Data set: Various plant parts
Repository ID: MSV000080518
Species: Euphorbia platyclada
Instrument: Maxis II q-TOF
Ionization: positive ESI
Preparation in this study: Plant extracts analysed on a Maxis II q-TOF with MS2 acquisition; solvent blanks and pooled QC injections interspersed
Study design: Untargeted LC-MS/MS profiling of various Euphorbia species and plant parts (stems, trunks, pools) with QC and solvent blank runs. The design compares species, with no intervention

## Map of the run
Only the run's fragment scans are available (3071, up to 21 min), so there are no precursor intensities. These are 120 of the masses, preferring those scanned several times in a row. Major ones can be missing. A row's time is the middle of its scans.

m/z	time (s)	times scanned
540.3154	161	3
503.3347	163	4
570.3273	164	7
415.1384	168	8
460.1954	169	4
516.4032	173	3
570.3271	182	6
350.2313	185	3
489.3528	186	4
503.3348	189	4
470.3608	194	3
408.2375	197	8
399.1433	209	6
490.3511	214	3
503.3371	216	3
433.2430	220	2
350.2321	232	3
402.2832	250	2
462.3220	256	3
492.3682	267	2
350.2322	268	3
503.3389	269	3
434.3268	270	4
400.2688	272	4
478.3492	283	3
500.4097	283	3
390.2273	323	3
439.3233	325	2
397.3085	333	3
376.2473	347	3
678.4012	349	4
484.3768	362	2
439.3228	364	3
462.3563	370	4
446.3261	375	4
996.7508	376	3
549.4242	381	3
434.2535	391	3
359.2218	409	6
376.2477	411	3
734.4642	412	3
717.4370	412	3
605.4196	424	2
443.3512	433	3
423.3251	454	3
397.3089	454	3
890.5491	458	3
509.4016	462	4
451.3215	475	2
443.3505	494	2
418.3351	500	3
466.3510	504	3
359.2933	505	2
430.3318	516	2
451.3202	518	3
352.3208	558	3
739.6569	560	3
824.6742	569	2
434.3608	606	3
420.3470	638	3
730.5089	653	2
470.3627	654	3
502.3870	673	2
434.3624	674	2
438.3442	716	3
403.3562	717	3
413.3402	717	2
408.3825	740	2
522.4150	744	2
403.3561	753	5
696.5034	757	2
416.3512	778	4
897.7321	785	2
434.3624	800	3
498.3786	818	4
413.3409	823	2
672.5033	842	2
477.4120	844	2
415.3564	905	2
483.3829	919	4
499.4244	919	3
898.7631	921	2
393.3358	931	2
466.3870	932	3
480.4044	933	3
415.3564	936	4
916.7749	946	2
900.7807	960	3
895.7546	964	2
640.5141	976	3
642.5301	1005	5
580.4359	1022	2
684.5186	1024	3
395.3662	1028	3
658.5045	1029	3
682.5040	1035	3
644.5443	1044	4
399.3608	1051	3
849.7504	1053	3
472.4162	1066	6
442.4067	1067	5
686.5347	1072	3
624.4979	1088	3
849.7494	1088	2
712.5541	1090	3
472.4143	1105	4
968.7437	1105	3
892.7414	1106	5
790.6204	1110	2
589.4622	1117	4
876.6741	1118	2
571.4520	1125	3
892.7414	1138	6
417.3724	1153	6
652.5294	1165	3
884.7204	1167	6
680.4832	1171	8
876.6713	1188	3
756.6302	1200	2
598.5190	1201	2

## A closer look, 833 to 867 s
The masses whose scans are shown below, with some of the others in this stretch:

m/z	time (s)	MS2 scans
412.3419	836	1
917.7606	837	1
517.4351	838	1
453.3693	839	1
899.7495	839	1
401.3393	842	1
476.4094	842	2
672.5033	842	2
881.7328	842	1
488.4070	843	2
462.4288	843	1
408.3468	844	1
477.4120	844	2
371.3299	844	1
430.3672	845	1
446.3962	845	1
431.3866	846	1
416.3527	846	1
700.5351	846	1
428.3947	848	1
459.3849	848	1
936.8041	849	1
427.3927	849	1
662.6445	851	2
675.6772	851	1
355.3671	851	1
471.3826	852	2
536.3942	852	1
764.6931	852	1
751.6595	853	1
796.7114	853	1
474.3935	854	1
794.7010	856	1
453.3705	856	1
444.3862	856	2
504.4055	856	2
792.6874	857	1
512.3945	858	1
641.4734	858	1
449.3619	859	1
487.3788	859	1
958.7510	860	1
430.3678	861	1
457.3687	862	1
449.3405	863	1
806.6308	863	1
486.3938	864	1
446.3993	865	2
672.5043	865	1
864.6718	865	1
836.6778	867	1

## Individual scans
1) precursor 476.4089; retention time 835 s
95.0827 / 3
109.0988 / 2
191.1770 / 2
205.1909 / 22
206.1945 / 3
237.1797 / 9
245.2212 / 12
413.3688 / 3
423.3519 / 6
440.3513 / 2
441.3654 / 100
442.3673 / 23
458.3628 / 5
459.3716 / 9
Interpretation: The ion is C30H54NO3+. This scan alone may not settle the call.

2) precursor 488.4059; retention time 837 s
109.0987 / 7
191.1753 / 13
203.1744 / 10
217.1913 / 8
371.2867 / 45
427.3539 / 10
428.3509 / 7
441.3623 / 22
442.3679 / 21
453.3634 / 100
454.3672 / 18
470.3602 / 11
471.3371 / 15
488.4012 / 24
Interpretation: Ion formula probably C31H54NO3+. This scan alone may not settle the call.

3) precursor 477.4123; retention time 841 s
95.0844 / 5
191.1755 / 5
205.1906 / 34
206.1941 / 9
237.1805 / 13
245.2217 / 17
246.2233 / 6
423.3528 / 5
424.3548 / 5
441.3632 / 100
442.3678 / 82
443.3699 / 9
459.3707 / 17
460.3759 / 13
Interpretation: Ion formula probably C30H54NO3+. The selected precursor is its M+1 isotope peak.

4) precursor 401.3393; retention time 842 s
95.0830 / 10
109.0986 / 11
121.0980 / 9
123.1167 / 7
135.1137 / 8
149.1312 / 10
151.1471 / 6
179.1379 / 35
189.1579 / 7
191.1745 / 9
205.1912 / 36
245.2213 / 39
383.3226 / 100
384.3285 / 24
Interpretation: Tentative formulas, best first: C22H45N2O4+ 0.12.

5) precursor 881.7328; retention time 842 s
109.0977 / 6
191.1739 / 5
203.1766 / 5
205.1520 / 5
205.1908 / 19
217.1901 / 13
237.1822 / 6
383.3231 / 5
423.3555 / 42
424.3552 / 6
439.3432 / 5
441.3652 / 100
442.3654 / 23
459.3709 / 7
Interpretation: Ion formula probably C60H97O4+. This ion alone may not settle the call. Much of the strong signal is not assigned to this ion.

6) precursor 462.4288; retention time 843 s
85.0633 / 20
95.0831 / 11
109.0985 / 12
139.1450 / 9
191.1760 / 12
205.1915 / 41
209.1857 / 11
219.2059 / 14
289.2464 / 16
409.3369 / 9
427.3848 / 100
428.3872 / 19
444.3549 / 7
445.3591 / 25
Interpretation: Ion formula probably C30H56NO2+. This scan alone may not settle the call. Much of the strong signal is not assigned to this ion.

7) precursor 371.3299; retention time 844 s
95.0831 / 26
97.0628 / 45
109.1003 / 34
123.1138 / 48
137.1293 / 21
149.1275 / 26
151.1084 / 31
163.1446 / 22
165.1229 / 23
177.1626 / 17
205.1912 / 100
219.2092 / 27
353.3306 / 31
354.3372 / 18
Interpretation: Ion formula probably C24H44NaO+. This ion alone may not settle the call.
Peak formulas, by exact mass: 165.1229 = C9H18NaO+; 151.1084 = C8H16NaO+

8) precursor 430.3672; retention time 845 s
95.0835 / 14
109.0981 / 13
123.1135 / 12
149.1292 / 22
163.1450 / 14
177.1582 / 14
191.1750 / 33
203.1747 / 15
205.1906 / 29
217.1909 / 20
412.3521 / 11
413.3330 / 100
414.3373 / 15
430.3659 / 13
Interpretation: The ion is C28H48NO2+. Much of the strong signal is not assigned to this ion.

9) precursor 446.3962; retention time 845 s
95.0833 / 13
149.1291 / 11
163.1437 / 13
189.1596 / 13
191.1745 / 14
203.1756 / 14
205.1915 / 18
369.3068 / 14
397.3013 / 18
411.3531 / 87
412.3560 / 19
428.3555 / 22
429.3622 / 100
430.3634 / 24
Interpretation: The ion is C29H52NO2+. This scan alone may not settle the call.

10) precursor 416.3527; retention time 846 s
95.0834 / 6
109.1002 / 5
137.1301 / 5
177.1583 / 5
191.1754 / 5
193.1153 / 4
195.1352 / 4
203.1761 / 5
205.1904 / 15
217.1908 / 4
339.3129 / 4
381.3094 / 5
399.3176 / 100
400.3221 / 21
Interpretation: The ion is C27H46NO2+. Much of the strong signal is not assigned to this ion.

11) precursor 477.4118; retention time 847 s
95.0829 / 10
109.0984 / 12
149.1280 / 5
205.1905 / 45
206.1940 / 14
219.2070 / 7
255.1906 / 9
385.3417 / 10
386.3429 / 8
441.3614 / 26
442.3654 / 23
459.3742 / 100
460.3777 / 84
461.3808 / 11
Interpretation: Ion formula probably C30H54NO3+. The selected precursor is its M+1 isotope peak.

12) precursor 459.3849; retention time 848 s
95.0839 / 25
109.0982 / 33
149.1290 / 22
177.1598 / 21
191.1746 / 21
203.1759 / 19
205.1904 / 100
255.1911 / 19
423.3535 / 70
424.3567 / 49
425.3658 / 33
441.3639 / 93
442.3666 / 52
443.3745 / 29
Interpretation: Ion formula probably C30H51O3+. This ion alone may not settle the call. Much of the strong signal is not assigned to this ion.

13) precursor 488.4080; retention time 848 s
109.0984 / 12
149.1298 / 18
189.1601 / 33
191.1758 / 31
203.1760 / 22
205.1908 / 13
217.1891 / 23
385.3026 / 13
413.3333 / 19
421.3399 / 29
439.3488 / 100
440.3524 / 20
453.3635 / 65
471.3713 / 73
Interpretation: The ion is C31H54NO3+. This scan alone may not settle the call.

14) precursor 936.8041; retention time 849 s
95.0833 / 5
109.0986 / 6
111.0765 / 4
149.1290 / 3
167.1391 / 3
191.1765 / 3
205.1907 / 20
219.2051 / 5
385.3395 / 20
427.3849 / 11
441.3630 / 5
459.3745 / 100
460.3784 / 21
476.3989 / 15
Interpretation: Ion formula probably C60H106NO6+.

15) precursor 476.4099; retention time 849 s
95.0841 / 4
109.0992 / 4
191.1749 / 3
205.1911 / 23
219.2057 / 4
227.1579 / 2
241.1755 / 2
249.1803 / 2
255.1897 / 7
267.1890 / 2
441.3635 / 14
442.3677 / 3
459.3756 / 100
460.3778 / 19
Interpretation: Ion formula probably C30H54NO3+. Much of the strong signal is not assigned to this ion.

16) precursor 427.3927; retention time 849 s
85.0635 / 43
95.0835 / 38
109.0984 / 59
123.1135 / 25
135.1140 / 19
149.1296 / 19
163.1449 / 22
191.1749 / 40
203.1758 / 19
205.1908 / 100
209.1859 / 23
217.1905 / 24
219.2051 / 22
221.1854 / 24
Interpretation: No confident match or formula.

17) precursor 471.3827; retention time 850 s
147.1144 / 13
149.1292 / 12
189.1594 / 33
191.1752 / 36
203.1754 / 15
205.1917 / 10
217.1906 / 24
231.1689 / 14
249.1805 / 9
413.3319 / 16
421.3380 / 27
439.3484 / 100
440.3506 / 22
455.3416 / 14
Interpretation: Ion formula probably C31H51O3+. This scan alone may not settle the call. Much of the strong signal is not assigned to this ion.

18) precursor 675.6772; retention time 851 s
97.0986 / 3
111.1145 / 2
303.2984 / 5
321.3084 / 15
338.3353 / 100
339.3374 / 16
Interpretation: Ion formula probably C44H87N2O2+. This ion alone may not settle the call. Much of the strong signal is not assigned to this ion.

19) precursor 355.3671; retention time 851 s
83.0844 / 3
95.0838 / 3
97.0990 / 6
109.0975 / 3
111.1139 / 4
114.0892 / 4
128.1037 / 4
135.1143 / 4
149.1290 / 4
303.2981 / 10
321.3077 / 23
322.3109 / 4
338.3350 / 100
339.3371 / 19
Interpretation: Ion formula probably C22H47N2O+. This ion alone may not settle the call. Much of the strong signal is not assigned to this ion.

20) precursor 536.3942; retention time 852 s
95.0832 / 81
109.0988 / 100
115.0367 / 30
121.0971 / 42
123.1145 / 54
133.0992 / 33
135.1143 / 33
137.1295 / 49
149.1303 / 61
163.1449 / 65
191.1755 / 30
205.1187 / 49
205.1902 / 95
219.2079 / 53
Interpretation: The ion is C31H54NO6+. This scan alone may not settle the call. Much of the strong signal is not assigned to this ion.

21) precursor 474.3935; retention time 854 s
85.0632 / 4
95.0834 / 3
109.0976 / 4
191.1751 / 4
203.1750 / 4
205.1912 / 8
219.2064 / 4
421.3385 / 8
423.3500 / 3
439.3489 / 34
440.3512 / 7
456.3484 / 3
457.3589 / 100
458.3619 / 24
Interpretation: Ion formula probably C30H52NO3+. This ion alone may not settle the call.

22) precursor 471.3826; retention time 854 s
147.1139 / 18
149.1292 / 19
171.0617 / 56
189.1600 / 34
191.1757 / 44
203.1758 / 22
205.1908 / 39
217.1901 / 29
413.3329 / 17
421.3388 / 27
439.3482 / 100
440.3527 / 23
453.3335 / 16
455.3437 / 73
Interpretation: Likely formula C31H50O3 ([M+H]+, ion C31H51O3+). Much of the strong signal is not assigned to this ion.

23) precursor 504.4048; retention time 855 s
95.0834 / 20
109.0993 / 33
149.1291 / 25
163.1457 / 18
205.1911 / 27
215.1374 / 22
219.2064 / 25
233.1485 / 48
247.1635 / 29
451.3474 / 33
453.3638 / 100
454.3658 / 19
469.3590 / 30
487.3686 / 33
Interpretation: The ion is C31H54NO4+. Much of the strong signal is not assigned to this ion.

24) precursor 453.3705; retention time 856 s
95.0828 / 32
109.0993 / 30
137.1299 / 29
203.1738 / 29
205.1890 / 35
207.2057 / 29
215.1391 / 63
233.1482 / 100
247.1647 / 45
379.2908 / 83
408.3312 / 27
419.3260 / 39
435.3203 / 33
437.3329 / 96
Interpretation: Tentative formulas, best first: C26H49N2O4+ 0.13.

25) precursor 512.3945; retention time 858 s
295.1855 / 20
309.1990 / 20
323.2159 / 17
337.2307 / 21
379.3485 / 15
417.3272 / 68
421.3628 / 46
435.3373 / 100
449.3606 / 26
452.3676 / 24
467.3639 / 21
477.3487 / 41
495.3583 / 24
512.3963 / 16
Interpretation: Ion formula probably C29H54NO6+. This scan alone may not settle the call.
Peak formulas, by exact mass: 512.3963 = C29H54NO6+ (precursor); 452.3676 = C27H50NO4+ loss of C2H4O2; 449.3606 = C28H49O4+ loss of CH5NO2; 421.3628 = C27H49O3+ loss of C2H5NO3

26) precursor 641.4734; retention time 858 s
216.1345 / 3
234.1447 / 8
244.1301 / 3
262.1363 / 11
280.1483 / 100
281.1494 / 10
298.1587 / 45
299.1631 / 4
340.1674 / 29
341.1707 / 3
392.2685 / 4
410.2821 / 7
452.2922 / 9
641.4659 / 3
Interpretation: Ion formula probably C35H65N2O8+.
Peak formulas, by exact mass: 641.4659 = C35H65N2O8+ (precursor); 298.1587 = C22H20N+

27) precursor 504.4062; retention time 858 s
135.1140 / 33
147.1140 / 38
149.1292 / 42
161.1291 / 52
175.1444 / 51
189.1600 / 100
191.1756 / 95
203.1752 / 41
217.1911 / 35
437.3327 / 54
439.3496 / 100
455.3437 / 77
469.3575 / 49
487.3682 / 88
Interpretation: The ion is C31H54NO4+. This scan alone may not settle the call. Much of the strong signal is not assigned to this ion.

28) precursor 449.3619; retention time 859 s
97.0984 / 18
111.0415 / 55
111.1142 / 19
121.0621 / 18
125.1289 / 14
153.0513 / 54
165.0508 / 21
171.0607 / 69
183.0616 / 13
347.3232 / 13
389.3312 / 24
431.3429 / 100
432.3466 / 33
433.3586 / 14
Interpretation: Unknown.

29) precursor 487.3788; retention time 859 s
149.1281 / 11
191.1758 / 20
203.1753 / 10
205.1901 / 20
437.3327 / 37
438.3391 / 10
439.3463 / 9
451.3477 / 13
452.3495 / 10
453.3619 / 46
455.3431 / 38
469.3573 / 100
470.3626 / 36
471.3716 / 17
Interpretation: Ion formula probably C31H51O4+. Much of the strong signal is not assigned to this ion.

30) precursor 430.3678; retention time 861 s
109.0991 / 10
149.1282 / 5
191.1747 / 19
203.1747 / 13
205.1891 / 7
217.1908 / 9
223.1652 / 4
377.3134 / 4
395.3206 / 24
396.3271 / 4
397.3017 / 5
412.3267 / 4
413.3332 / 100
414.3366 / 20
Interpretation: The ion is C28H48NO2+. Much of the strong signal is not assigned to this ion.

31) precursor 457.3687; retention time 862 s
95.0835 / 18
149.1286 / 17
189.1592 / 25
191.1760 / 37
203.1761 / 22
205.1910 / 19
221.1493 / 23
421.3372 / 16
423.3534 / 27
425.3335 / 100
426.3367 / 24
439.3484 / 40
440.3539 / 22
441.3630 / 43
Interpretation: Ion formula probably C30H49O3+. This scan alone may not settle the call. Much of the strong signal is not assigned to this ion.

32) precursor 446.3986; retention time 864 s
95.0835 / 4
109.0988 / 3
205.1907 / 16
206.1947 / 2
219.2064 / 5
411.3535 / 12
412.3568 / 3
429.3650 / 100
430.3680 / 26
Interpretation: The ion is C29H52NO2+. This scan alone may not settle the call. Much of the strong signal is not assigned to this ion.

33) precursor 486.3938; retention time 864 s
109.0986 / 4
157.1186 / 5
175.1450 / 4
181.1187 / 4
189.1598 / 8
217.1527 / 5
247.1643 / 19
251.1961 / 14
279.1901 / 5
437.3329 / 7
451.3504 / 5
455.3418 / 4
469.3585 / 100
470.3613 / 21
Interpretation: Likely formula C31H48O3 ([M+NH4]+, ion C31H52NO3+).

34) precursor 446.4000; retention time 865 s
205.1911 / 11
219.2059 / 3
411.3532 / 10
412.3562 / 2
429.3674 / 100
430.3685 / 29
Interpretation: Likely formula C29H48O2 ([M+NH4]+, ion C29H52NO2+).
Peak formulas, by exact mass: 429.3674 = C29H49O2+ loss of NH3

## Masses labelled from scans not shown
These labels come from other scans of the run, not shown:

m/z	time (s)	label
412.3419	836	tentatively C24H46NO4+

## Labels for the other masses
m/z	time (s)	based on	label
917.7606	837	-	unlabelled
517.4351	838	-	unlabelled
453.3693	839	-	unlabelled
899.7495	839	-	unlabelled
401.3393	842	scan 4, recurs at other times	unlabelled (perhaps background, or a peak's tail)
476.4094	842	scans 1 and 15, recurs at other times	probably C30H54NO3+ (perhaps background, or a peak's tail)
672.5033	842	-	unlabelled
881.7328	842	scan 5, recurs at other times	tentatively C60H97O4+ (the spectrum may be mixed) (perhaps background, or a peak's tail)
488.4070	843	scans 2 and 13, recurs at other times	tentatively C31H54NO3+ (perhaps background, or a peak's tail)
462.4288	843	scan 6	tentatively C30H56NO2+ (the spectrum may be mixed)
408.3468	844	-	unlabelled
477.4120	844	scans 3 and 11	perhaps an isotope peak of C30H54NO3+
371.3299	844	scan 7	tentatively C24H44NaO+
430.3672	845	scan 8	probably C28H48NO2+ (the spectrum may be mixed)
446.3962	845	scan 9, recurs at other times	probably C29H52NO2+ (perhaps background, or a peak's tail)
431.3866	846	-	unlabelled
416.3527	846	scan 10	probably C27H46NO2+ (the spectrum may be mixed)
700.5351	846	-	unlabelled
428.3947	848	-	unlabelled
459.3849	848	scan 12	tentatively C30H51O3+ (the spectrum may be mixed)
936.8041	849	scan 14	tentatively C60H106NO6+
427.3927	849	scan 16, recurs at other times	unlabelled (perhaps background, or a peak's tail)
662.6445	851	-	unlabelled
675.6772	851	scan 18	tentatively C44H87N2O2+ (the spectrum may be mixed)
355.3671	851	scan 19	tentatively C22H47N2O+ (the spectrum may be mixed)
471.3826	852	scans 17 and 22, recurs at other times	probably C31H50O3 [M+H]+ (the spectrum may be mixed) (perhaps background, or a peak's tail)
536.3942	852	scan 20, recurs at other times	probably C31H54NO6+ (the spectrum may be mixed) (perhaps background, or a peak's tail)
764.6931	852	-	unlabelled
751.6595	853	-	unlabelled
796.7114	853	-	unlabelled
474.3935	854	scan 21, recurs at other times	tentatively C30H52NO3+ (perhaps background, or a peak's tail)
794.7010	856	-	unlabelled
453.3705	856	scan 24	unlabelled
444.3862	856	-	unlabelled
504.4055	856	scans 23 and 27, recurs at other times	probably C31H54NO4+ (the spectrum may be mixed) (perhaps background, or a peak's tail)
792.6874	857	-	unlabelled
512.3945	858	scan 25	tentatively C29H54NO6+
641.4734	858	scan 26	tentatively C35H65N2O8+
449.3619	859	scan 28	unlabelled
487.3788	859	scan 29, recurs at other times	tentatively C31H51O4+ (the spectrum may be mixed) (perhaps background, or a peak's tail)
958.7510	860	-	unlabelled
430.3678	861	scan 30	probably C28H48NO2+ (the spectrum may be mixed)
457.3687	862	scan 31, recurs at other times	tentatively C30H49O3+ (the spectrum may be mixed) (perhaps background, or a peak's tail)
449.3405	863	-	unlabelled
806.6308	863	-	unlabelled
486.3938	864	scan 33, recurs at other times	probably C31H48O3 [M+NH4]+ (perhaps background, or a peak's tail)
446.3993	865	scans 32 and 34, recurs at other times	probably C29H48O2 [M+NH4]+ (perhaps background, or a peak's tail)
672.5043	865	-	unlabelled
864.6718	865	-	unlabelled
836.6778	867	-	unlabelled